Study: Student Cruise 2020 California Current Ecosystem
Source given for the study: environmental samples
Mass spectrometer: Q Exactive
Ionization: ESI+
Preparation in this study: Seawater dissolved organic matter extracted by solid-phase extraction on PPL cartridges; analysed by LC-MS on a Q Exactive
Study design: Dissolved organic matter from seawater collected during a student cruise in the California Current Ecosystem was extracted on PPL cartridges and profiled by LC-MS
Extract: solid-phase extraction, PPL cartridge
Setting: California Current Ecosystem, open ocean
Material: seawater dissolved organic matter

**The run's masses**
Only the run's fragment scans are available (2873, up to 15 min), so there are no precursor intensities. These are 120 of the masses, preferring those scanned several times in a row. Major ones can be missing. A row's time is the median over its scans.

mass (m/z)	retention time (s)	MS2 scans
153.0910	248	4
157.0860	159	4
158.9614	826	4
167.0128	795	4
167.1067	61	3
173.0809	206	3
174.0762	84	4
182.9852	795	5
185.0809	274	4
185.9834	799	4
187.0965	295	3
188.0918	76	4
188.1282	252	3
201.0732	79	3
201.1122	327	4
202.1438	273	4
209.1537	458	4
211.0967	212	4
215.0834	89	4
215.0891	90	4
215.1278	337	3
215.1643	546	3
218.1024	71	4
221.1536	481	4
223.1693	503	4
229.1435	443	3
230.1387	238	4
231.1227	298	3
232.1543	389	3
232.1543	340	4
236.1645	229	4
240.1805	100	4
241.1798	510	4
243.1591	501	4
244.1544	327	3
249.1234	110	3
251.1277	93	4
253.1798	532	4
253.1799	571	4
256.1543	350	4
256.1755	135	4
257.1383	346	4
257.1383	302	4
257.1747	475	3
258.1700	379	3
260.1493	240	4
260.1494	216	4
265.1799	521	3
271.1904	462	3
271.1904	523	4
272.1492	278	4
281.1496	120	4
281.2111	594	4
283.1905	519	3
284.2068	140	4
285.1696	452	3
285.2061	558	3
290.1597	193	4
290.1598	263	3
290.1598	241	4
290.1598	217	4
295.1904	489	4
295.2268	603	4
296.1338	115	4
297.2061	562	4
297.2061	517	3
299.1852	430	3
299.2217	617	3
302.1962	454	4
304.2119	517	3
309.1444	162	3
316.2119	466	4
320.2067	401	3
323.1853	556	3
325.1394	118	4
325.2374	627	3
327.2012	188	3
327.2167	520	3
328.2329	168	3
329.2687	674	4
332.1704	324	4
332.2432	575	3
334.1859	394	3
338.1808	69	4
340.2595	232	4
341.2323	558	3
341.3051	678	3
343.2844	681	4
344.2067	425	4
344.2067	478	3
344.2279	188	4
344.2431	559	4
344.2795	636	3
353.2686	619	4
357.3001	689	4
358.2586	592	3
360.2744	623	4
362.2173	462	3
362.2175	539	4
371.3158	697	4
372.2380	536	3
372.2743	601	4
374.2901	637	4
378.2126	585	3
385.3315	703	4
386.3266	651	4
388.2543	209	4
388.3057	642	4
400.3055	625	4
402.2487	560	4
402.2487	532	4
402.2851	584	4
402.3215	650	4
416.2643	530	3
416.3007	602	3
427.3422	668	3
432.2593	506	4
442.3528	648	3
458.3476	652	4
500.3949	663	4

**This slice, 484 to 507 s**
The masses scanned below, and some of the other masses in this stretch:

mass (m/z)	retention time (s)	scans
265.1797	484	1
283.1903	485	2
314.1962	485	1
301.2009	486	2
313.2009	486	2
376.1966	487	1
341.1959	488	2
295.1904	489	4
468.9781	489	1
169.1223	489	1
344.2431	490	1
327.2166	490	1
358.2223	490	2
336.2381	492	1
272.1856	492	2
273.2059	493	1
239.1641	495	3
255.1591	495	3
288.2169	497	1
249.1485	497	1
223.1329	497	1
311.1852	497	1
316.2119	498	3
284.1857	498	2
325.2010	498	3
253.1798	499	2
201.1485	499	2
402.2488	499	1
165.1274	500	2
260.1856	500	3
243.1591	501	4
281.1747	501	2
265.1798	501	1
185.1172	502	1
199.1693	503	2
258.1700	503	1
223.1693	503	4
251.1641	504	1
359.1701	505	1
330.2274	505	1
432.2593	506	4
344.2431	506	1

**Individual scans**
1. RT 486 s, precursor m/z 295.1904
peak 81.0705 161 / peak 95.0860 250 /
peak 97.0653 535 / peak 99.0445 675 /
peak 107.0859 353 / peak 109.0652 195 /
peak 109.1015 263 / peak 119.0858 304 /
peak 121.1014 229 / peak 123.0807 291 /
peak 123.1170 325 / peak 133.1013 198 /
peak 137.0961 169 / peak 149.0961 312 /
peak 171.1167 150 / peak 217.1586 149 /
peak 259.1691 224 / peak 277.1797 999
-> Ion C17H27O4+, likely [M+H]+ of C17H26O4; structure open.
Annotated peaks: m/z 81.0705 C6H9+; m/z 95.0860 C7H11+; m/z 97.0653 C6H9O+; m/z 99.0445 C5H7O2+; m/z 107.0859 C8H11+; m/z 109.0652 C7H9O+; m/z 109.1015 C8H13+; m/z 119.0858 C9H11+; m/z 149.0961 C10H13O+; m/z 217.1586 C15H21O+; m/z 259.1691 C17H23O2+; m/z 277.1797 C17H25O3+

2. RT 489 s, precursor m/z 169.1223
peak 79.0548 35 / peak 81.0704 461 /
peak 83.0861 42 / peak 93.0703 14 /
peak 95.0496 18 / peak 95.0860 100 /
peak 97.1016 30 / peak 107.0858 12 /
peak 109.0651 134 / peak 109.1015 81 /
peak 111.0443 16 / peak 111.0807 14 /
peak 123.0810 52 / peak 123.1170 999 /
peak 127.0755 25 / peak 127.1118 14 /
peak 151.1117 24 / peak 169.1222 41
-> Ion C10H17O2+, likely [M+H]+ of C10H16O2; structure open.
Ranked candidates for C10H16O2 [M+H]+: Chrysanthemic acid, CC(C)=CC1C(C(=O)O)C1(C)C, p=0.05; CC1COC(=O)C2C(C)CCC12, p=0.05; none of these, p=0.90
Annotated peaks: m/z 81.0704 C6H9+; m/z 83.0861 C6H11+; m/z 95.0860 C7H11+; m/z 109.0651 C7H9O+; m/z 109.1015 C8H13+; m/z 169.1222 C10H17O2+ precursor

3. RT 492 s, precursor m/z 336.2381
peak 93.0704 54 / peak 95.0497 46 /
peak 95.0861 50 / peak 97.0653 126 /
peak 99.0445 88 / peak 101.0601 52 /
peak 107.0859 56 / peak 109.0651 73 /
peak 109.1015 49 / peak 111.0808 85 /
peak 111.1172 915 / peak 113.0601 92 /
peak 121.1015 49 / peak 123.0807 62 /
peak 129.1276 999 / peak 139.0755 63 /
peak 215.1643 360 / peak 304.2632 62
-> Ion C16H34NO6+, likely [M+NH4]+ of C16H30O6; structure open.
Annotated peaks: m/z 93.0704 C7H9+; m/z 95.0497 C6H7O+; m/z 95.0861 C7H11+; m/z 97.0653 C6H9O+; m/z 99.0445 C5H7O2+; m/z 101.0601 C5H9O2+; m/z 107.0859 C8H11+; m/z 109.0651 C7H9O+; m/z 109.1015 C8H13+; m/z 111.0808 C7H11O+; m/z 111.1172 C8H15+; m/z 113.0601 C6H9O2+; m/z 129.1276 C8H17O+; m/z 139.0755 C8H11O2+; m/z 215.1643 C12H23O3+

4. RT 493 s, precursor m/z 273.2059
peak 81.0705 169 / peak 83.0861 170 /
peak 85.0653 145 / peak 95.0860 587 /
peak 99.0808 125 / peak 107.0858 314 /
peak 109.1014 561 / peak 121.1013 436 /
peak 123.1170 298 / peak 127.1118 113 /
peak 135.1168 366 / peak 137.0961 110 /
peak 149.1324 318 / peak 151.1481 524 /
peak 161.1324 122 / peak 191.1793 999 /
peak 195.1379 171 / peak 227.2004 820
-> Ion C15H29O4+, likely [M+H]+ of C15H28O4; structure open.
Annotated peaks: m/z 81.0705 C6H9+; m/z 83.0861 C6H11+; m/z 85.0653 C5H9O+; m/z 95.0860 C7H11+; m/z 99.0808 C6H11O+; m/z 107.0858 C8H11+; m/z 109.1014 C8H13+; m/z 127.1118 C8H15O+; m/z 149.1324 C11H17+; m/z 151.1481 C11H19+; m/z 161.1324 C12H17+; m/z 191.1793 C14H23+; m/z 195.1379 C12H19O2+; m/z 227.2004 C14H27O2+

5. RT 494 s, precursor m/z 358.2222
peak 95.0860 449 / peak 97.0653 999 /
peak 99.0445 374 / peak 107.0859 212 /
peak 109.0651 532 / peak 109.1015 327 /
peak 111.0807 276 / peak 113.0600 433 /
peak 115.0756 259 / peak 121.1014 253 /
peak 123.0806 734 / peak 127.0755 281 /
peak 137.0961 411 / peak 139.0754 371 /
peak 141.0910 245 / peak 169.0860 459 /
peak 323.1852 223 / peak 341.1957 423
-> Ion C18H32NO6+, likely [M+NH4]+ of C18H28O6; structure open.
Annotated peaks: m/z 95.0860 C7H11+; m/z 97.0653 C6H9O+; m/z 99.0445 C5H7O2+; m/z 107.0859 C8H11+; m/z 109.0651 C7H9O+; m/z 109.1015 C8H13+; m/z 111.0807 C7H11O+; m/z 113.0600 C6H9O2+; m/z 115.0756 C6H11O2+; m/z 127.0755 C7H11O2+; m/z 139.0754 C8H11O2+; m/z 141.0910 C8H13O2+; m/z 169.0860 C9H13O3+

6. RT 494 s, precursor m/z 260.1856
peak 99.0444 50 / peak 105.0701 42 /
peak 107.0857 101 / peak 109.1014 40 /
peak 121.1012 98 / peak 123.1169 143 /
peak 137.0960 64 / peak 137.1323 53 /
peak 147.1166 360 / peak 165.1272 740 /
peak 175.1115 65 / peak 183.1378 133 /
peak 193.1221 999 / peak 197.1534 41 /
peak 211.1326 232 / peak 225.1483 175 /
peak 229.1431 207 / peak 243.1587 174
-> Ion C13H26NO4+, likely [M+NH4]+ of C13H22O4; structure open.
Annotated peaks: m/z 99.0444 C5H7O2+; m/z 105.0701 C8H9+; m/z 107.0857 C8H11+; m/z 137.1323 C10H17+; m/z 147.1166 C11H15+; m/z 165.1272 C11H17O+; m/z 175.1115 C12H15O+; m/z 183.1378 C11H19O2+; m/z 193.1221 C12H17O2+; m/z 197.1534 C12H21O2+; m/z 211.1326 C12H19O3+; m/z 225.1483 C13H21O3+

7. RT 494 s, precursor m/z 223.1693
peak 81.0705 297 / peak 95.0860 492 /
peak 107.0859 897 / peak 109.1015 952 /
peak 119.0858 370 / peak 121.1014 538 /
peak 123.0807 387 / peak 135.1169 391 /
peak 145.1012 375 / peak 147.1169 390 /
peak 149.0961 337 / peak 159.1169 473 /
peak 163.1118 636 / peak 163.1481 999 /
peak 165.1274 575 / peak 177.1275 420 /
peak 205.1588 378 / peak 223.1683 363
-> Composition C14H23O2+; not identified further.
Annotated peaks: m/z 81.0705 C6H9+; m/z 95.0860 C7H11+; m/z 107.0859 C8H11+; m/z 109.1015 C8H13+; m/z 119.0858 C9H11+; m/z 145.1012 C11H13+; m/z 147.1169 C11H15+; m/z 149.0961 C10H13O+; m/z 159.1169 C12H15+; m/z 163.1118 C11H15O+; m/z 163.1481 C12H19+; m/z 165.1274 C11H17O+; m/z 177.1275 C12H17O+; m/z 205.1588 C14H21O+; m/z 223.1683 C14H23O2+ precursor

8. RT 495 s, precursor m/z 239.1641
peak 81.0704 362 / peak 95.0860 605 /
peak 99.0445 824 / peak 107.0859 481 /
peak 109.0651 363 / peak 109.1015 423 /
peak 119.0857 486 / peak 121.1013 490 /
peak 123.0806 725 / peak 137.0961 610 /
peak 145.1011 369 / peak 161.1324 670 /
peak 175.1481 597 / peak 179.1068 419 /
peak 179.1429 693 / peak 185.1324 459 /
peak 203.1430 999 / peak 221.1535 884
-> Composition C14H23O3+; not identified further.
Annotated peaks: m/z 81.0704 C6H9+; m/z 95.0860 C7H11+; m/z 99.0445 C5H7O2+; m/z 107.0859 C8H11+; m/z 109.0651 C7H9O+; m/z 109.1015 C8H13+; m/z 119.0857 C9H11+; m/z 145.1011 C11H13+; m/z 161.1324 C12H17+; m/z 175.1481 C13H19+; m/z 179.1068 C11H15O2+; m/z 179.1429 C12H19O+; m/z 185.1324 C14H17+; m/z 203.1430 C14H19O+; m/z 221.1535 C14H21O2+

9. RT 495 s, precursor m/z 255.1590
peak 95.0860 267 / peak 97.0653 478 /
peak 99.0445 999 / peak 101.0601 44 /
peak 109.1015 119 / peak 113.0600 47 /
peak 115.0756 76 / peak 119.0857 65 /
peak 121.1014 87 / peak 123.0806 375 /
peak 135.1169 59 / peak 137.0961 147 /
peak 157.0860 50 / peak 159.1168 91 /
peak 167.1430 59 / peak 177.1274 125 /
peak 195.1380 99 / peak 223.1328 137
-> Composition C14H23O4+; not identified further.
Annotated peaks: m/z 95.0860 C7H11+; m/z 97.0653 C6H9O+; m/z 99.0445 C5H7O2+; m/z 101.0601 C5H9O2+; m/z 109.1015 C8H13+; m/z 113.0600 C6H9O2+; m/z 115.0756 C6H11O2+; m/z 119.0857 C9H11+; m/z 157.0860 C8H13O3+; m/z 159.1168 C12H15+; m/z 167.1430 C11H19O+; m/z 177.1274 C12H17O+; m/z 195.1380 C12H19O2+; m/z 223.1328 C13H19O3+

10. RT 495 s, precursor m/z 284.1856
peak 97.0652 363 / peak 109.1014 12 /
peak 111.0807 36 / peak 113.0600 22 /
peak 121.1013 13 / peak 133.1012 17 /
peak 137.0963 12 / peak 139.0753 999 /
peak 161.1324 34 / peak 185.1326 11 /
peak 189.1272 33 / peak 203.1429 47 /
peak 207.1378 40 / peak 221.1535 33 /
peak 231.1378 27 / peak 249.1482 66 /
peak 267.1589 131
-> Ion C15H26NO4+, likely [M+NH4]+ of C15H22O4; structure open.
Annotated peaks: m/z 97.0652 C6H9O+; m/z 139.0753 C8H11O2+; m/z 203.1429 C14H19O+

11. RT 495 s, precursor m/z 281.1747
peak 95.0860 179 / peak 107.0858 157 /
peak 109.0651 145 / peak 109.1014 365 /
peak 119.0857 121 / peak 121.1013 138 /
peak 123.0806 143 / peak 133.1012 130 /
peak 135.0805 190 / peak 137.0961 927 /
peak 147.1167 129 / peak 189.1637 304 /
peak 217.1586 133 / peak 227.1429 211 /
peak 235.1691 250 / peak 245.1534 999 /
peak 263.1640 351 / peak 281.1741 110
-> Composition C16H25O4+; not identified further.
Annotated peaks: m/z 95.0860 C7H11+; m/z 107.0858 C8H11+; m/z 109.0651 C7H9O+; m/z 109.1014 C8H13+; m/z 119.0857 C9H11+; m/z 147.1167 C11H15+; m/z 189.1637 C14H21+; m/z 217.1586 C15H21O+; m/z 227.1429 C16H19O+; m/z 235.1691 C15H23O2+; m/z 245.1534 C16H21O2+; m/z 263.1640 C16H23O3+; m/z 281.1741 C16H25O4+ precursor

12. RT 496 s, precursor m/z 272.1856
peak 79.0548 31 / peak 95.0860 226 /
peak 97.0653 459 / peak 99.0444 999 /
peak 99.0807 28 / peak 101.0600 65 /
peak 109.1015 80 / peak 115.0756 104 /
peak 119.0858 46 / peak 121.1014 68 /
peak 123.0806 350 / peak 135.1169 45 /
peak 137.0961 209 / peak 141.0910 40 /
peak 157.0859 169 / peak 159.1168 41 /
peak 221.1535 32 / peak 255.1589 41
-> Composition C14H26NO4+; not identified further.
Annotated peaks: m/z 95.0860 C7H11+; m/z 97.0653 C6H9O+; m/z 99.0444 C5H7O2+; m/z 101.0600 C5H9O2+; m/z 109.1015 C8H13+; m/z 115.0756 C6H11O2+; m/z 119.0858 C9H11+; m/z 141.0910 C8H13O2+; m/z 157.0859 C8H13O3+; m/z 159.1168 C12H15+; m/z 255.1589 C14H23O4+

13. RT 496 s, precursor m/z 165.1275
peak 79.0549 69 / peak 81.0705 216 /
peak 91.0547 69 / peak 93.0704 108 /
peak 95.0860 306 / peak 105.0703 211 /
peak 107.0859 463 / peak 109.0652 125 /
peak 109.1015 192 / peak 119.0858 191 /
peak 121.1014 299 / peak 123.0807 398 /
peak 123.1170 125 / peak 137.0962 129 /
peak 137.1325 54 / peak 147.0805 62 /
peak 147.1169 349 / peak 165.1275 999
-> Composition C11H17O+; not identified further.
Annotated peaks: m/z 79.0549 C6H7+; m/z 81.0705 C6H9+; m/z 91.0547 C7H7+; m/z 93.0704 C7H9+; m/z 95.0860 C7H11+; m/z 105.0703 C8H9+; m/z 107.0859 C8H11+; m/z 109.0652 C7H9O+; m/z 109.1015 C8H13+; m/z 119.0858 C9H11+; m/z 137.1325 C10H17+; m/z 147.1169 C11H15+; m/z 165.1275 C11H17O+ precursor

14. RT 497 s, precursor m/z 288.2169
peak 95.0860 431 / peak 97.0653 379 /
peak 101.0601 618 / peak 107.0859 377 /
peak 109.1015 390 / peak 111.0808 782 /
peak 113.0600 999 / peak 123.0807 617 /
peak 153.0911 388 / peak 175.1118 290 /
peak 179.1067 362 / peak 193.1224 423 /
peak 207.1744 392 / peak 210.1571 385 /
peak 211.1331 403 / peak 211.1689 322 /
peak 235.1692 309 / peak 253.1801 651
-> Ion C15H30NO4+, likely [M+NH4]+ of C15H26O4; structure open.
Annotated peaks: m/z 95.0860 C7H11+; m/z 97.0653 C6H9O+; m/z 101.0601 C5H9O2+; m/z 107.0859 C8H11+; m/z 109.1015 C8H13+; m/z 111.0808 C7H11O+; m/z 113.0600 C6H9O2+; m/z 153.0911 C9H13O2+; m/z 175.1118 C12H15O+; m/z 193.1224 C12H17O2+; m/z 207.1744 C14H23O+; m/z 211.1331 C12H19O3+; m/z 211.1689 C13H23O2+; m/z 235.1692 C15H23O2+; m/z 253.1801 C15H25O3+

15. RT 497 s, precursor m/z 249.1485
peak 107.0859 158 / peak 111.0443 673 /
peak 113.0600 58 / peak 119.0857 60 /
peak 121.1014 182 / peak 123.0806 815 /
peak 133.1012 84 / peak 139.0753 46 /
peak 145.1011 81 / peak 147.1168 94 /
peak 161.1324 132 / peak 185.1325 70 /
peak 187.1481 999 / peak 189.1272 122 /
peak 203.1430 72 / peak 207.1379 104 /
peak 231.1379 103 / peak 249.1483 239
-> Composition C15H21O3+; not identified further.
Annotated peaks: m/z 107.0859 C8H11+; m/z 111.0443 C6H7O2+; m/z 113.0600 C6H9O2+; m/z 119.0857 C9H11+; m/z 139.0753 C8H11O2+; m/z 145.1011 C11H13+; m/z 147.1168 C11H15+; m/z 161.1324 C12H17+; m/z 185.1325 C14H17+; m/z 187.1481 C14H19+; m/z 189.1272 C13H17O+; m/z 203.1430 C14H19O+; m/z 207.1379 C13H19O2+; m/z 231.1379 C15H19O2+; m/z 249.1483 C15H21O3+ precursor

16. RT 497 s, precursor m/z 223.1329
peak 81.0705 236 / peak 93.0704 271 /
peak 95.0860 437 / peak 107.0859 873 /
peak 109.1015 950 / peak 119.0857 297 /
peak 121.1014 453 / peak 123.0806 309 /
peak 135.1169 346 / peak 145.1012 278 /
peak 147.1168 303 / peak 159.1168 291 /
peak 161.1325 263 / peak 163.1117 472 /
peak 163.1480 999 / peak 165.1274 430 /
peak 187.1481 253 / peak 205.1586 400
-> Composition C13H19O3+; not identified further.
Annotated peaks: m/z 81.0705 C6H9+; m/z 93.0704 C7H9+; m/z 95.0860 C7H11+; m/z 107.0859 C8H11+; m/z 109.1015 C8H13+; m/z 119.0857 C9H11+; m/z 145.1012 C11H13+; m/z 147.1168 C11H15+; m/z 159.1168 C12H15+; m/z 161.1325 C12H17+; m/z 163.1117 C11H15O+; m/z 165.1274 C11H17O+

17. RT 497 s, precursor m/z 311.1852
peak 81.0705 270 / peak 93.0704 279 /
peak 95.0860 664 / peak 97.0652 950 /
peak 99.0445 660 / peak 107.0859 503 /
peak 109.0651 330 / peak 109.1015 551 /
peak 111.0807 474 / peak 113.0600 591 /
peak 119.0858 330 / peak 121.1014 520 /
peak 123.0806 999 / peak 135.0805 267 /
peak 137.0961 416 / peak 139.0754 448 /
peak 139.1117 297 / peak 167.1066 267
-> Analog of Walleminone (C=C1CC(O)C(O)C(C)C(=O)CC2C1CC2(C)C); mass difference +58.0055, +C2H2O2. Likely C17H26O5, observed as [M+H]+. The link is tentative.
Annotated peaks: m/z 81.0705 C6H9+; m/z 93.0704 C7H9+; m/z 95.0860 C7H11+; m/z 97.0652 C6H9O+; m/z 99.0445 C5H7O2+; m/z 107.0859 C8H11+; m/z 109.0651 C7H9O+; m/z 109.1015 C8H13+; m/z 111.0807 C7H11O+; m/z 119.0858 C9H11+; m/z 139.0754 C8H11O2+; m/z 167.1066 C10H15O2+

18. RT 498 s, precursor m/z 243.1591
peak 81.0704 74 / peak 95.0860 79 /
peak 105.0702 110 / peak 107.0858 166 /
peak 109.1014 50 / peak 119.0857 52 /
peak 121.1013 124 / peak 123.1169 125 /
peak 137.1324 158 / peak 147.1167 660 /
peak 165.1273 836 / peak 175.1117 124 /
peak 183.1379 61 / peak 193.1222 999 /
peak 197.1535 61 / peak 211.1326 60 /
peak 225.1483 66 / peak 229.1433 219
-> Elutes with scan 6, and the two masses fit one molecule, C13H22O4, as [M+NH4]+ there and [M+H]+ here. The ion is then C13H23O4+.
Annotated peaks: m/z 81.0704 C6H9+; m/z 95.0860 C7H11+; m/z 105.0702 C8H9+; m/z 107.0858 C8H11+; m/z 109.1014 C8H13+; m/z 119.0857 C9H11+; m/z 137.1324 C10H17+; m/z 147.1167 C11H15+; m/z 165.1273 C11H17O+; m/z 175.1117 C12H15O+; m/z 183.1379 C11H19O2+; m/z 193.1222 C12H17O2+; m/z 197.1535 C12H21O2+; m/z 211.1326 C12H19O3+; m/z 225.1483 C13H21O3+; m/z 229.1433 C12H21O4+

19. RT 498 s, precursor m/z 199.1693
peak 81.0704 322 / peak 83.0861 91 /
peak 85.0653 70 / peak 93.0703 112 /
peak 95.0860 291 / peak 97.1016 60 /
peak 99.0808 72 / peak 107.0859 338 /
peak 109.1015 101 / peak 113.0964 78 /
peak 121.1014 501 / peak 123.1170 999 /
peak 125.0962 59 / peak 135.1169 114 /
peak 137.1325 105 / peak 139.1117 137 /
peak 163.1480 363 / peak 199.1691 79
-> Ion C12H23O2+, likely [M+H]+ of C12H22O2; structure open.
Annotated peaks: m/z 81.0704 C6H9+; m/z 83.0861 C6H11+; m/z 85.0653 C5H9O+; m/z 93.0703 C7H9+; m/z 95.0860 C7H11+; m/z 97.1016 C7H13+; m/z 99.0808 C6H11O+; m/z 107.0859 C8H11+; m/z 109.1015 C8H13+; m/z 113.0964 C7H13O+; m/z 137.1325 C10H17+; m/z 139.1117 C9H15O+; m/z 163.1480 C12H19+; m/z 199.1691 C12H23O2+ precursor

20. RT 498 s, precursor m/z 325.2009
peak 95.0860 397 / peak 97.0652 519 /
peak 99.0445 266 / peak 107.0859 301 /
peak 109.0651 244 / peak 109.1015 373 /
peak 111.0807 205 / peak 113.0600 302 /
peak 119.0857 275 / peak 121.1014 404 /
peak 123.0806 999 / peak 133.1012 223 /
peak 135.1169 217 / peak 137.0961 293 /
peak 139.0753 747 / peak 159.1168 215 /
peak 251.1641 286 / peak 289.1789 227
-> Tentative composition C18H29O5+.
Annotated peaks: m/z 95.0860 C7H11+; m/z 97.0652 C6H9O+; m/z 99.0445 C5H7O2+; m/z 107.0859 C8H11+; m/z 109.0651 C7H9O+; m/z 109.1015 C8H13+; m/z 111.0807 C7H11O+; m/z 113.0600 C6H9O2+; m/z 119.0857 C9H11+; m/z 139.0753 C8H11O2+; m/z 159.1168 C12H15+; m/z 251.1641 C15H23O3+

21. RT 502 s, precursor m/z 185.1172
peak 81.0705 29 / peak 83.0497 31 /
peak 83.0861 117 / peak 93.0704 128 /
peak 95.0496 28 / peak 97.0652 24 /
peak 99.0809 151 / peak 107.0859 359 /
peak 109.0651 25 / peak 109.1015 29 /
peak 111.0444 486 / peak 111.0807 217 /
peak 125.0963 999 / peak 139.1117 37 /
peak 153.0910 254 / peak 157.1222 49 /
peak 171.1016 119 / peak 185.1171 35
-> Composition C10H17O3+; not identified further.
Annotated peaks: m/z 83.0861 C6H11+; m/z 93.0704 C7H9+; m/z 99.0809 C6H11O+; m/z 107.0859 C8H11+; m/z 111.0444 C6H7O2+; m/z 111.0807 C7H11O+; m/z 153.0910 C9H13O2+; m/z 157.1222 C9H17O2+; m/z 171.1016 C9H15O3+; m/z 185.1171 C10H17O3+ precursor

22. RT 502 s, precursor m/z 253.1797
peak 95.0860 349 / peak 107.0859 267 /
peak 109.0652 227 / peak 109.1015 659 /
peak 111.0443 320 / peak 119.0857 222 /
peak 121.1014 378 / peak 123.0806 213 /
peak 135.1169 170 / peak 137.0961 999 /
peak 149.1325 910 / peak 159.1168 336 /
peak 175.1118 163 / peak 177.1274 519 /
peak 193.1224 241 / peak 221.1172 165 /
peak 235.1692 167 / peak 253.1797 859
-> Comes out with scan 14, and the two masses fit one molecule, C15H26O4, as [M+NH4]+ there and [M+H-H2O]+ here. So this ion is probably C15H25O3+.
Annotated peaks: m/z 95.0860 C7H11+; m/z 107.0859 C8H11+; m/z 109.0652 C7H9O+; m/z 109.1015 C8H13+; m/z 111.0443 C6H7O2+; m/z 119.0857 C9H11+; m/z 149.1325 C11H17+; m/z 159.1168 C12H15+; m/z 175.1118 C12H15O+; m/z 177.1274 C12H17O+; m/z 193.1224 C12H17O2+; m/z 235.1692 C15H23O2+; m/z 253.1797 C15H25O3+ precursor

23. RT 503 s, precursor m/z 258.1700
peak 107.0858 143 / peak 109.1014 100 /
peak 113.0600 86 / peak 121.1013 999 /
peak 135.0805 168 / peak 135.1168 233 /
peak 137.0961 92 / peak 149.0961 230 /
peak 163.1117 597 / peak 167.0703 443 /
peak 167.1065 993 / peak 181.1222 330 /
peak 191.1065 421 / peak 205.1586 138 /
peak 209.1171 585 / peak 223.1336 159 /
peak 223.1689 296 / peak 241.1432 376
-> Ion C13H24NO4+, likely [M+NH4]+ of C13H20O4; structure open.
Annotated peaks: m/z 107.0858 C8H11+; m/z 109.1014 C8H13+; m/z 113.0600 C6H9O2+; m/z 149.0961 C10H13O+; m/z 163.1117 C11H15O+; m/z 167.1065 C10H15O2+; m/z 181.1222 C11H17O2+; m/z 191.1065 C12H15O2+; m/z 209.1171 C12H17O3+; m/z 223.1336 C13H19O3+; m/z 241.1432 C13H21O4+

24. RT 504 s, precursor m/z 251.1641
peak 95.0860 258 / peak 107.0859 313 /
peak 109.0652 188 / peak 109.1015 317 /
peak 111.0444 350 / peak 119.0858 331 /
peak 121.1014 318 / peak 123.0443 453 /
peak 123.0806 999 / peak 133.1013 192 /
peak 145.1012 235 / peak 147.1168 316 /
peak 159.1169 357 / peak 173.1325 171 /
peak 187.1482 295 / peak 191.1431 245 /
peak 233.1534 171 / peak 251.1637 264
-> Ion C15H23O3+, likely [M+H]+ of C15H22O3; structure open.
Annotated peaks: m/z 95.0860 C7H11+; m/z 107.0859 C8H11+; m/z 109.0652 C7H9O+; m/z 109.1015 C8H13+; m/z 111.0444 C6H7O2+; m/z 119.0858 C9H11+; m/z 123.0443 C7H7O2+; m/z 145.1012 C11H13+; m/z 147.1168 C11H15+; m/z 159.1169 C12H15+; m/z 173.1325 C13H17+; m/z 187.1482 C14H19+; m/z 191.1431 C13H19O+; m/z 233.1534 C15H21O2+; m/z 251.1637 C15H23O3+ precursor

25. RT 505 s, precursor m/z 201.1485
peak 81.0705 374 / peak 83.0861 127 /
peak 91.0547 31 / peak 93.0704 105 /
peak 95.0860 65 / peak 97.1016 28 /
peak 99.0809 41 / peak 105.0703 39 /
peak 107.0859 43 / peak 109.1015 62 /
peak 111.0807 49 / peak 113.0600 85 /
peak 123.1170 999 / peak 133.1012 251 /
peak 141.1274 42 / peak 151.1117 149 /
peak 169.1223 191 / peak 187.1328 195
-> Ion C11H21O3+, likely [M+H]+ of C11H20O3; structure open.
Annotated peaks: m/z 81.0705 C6H9+; m/z 83.0861 C6H11+; m/z 93.0704 C7H9+; m/z 95.0860 C7H11+; m/z 99.0809 C6H11O+; m/z 107.0859 C8H11+; m/z 109.1015 C8H13+; m/z 111.0807 C7H11O+; m/z 113.0600 C6H9O2+; m/z 141.1274 C9H17O+; m/z 151.1117 C10H15O+; m/z 169.1223 C10H17O2+; m/z 187.1328 C10H19O3+

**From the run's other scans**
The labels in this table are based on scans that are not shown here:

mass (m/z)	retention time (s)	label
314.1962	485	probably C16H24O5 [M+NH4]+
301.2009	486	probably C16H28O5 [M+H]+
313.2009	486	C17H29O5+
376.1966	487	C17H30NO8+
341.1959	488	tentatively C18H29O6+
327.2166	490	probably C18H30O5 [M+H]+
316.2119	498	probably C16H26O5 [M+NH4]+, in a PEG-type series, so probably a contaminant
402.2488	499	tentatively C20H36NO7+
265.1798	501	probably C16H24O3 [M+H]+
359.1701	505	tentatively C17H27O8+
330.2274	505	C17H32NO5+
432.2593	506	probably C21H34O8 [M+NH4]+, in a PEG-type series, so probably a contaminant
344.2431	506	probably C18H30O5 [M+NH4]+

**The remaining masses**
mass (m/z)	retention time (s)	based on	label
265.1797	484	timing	probably [M+H-2H2O]+ of the molecule that gives 301.2009 (C16H28O5)
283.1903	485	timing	probably [M+H-H2O]+ of the molecule that gives 301.2009 (C16H28O5)
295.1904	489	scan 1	probably C17H26O4 [M+H]+
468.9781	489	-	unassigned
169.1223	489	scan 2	probably C10H16O2 [M+H]+
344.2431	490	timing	probably [M+NH4]+ of the molecule that gives 327.2166 (C18H30O5)
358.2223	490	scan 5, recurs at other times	probably C18H28O6 [M+NH4]+ (perhaps background, or a peak's tail)
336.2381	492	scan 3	probably C16H30O6 [M+NH4]+
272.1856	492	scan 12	C14H26NO4+, in a PEG-type series, so probably a contaminant
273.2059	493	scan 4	probably C15H28O4 [M+H]+
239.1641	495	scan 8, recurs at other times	C14H23O3+ (perhaps background, or a peak's tail)
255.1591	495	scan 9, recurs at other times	C14H23O4+ (perhaps background, or a peak's tail)
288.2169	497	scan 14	probably C15H26O4 [M+NH4]+
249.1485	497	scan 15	C15H21O3+
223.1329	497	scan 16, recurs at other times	C13H19O3+ (perhaps background, or a peak's tail)
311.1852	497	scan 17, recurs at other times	probably C17H26O5 [M+H]+ (perhaps background, or a peak's tail)
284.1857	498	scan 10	probably C15H22O4 [M+NH4]+
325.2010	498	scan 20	tentatively C18H29O5+
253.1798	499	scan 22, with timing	probably [M+H-H2O]+ of the molecule that gives 288.2169 (C15H26O4)
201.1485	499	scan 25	probably C11H20O3 [M+H]+
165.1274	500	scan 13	C11H17O+
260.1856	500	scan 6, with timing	probably [M+NH4]+ of the molecule that gives 243.1591 (C13H22O4)
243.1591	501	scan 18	probably C13H22O4 [M+H]+
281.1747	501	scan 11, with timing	probably [M+H-H2O]+ of the molecule that gives 316.2119 (C16H26O5), in a PEG-type series, so probably a contaminant
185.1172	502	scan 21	C10H17O3+
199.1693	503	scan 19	probably C12H22O2 [M+H]+
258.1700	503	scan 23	probably C13H20O4 [M+NH4]+
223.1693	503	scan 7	C14H23O2+
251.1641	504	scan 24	probably C15H22O3 [M+H]+

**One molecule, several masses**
- At 486 s, 3 masses probably come from one molecule, C16H28O5: 301.2009 [M+H]+, 283.1903 [M+H-H2O]+ and 265.1797 [M+H-2H2O]+.
- At 490 s, 2 masses probably come from one molecule, C18H30O5: 327.2166 [M+H]+ and 344.2431 [M+NH4]+.
- At 497 s, 2 masses probably come from one molecule, C15H26O4: 288.2169 [M+NH4]+ and 253.1798 [M+H-H2O]+.
- At 498 s, 2 masses probably come from one molecule, C16H26O5, in a PEG-type series, so probably a contaminant: 316.2119 [M+NH4]+ and 281.1747 [M+H-H2O]+.
- At 501 s, 2 masses probably come from one molecule, C13H22O4: 243.1591 [M+H]+ and 260.1856 [M+NH4]+.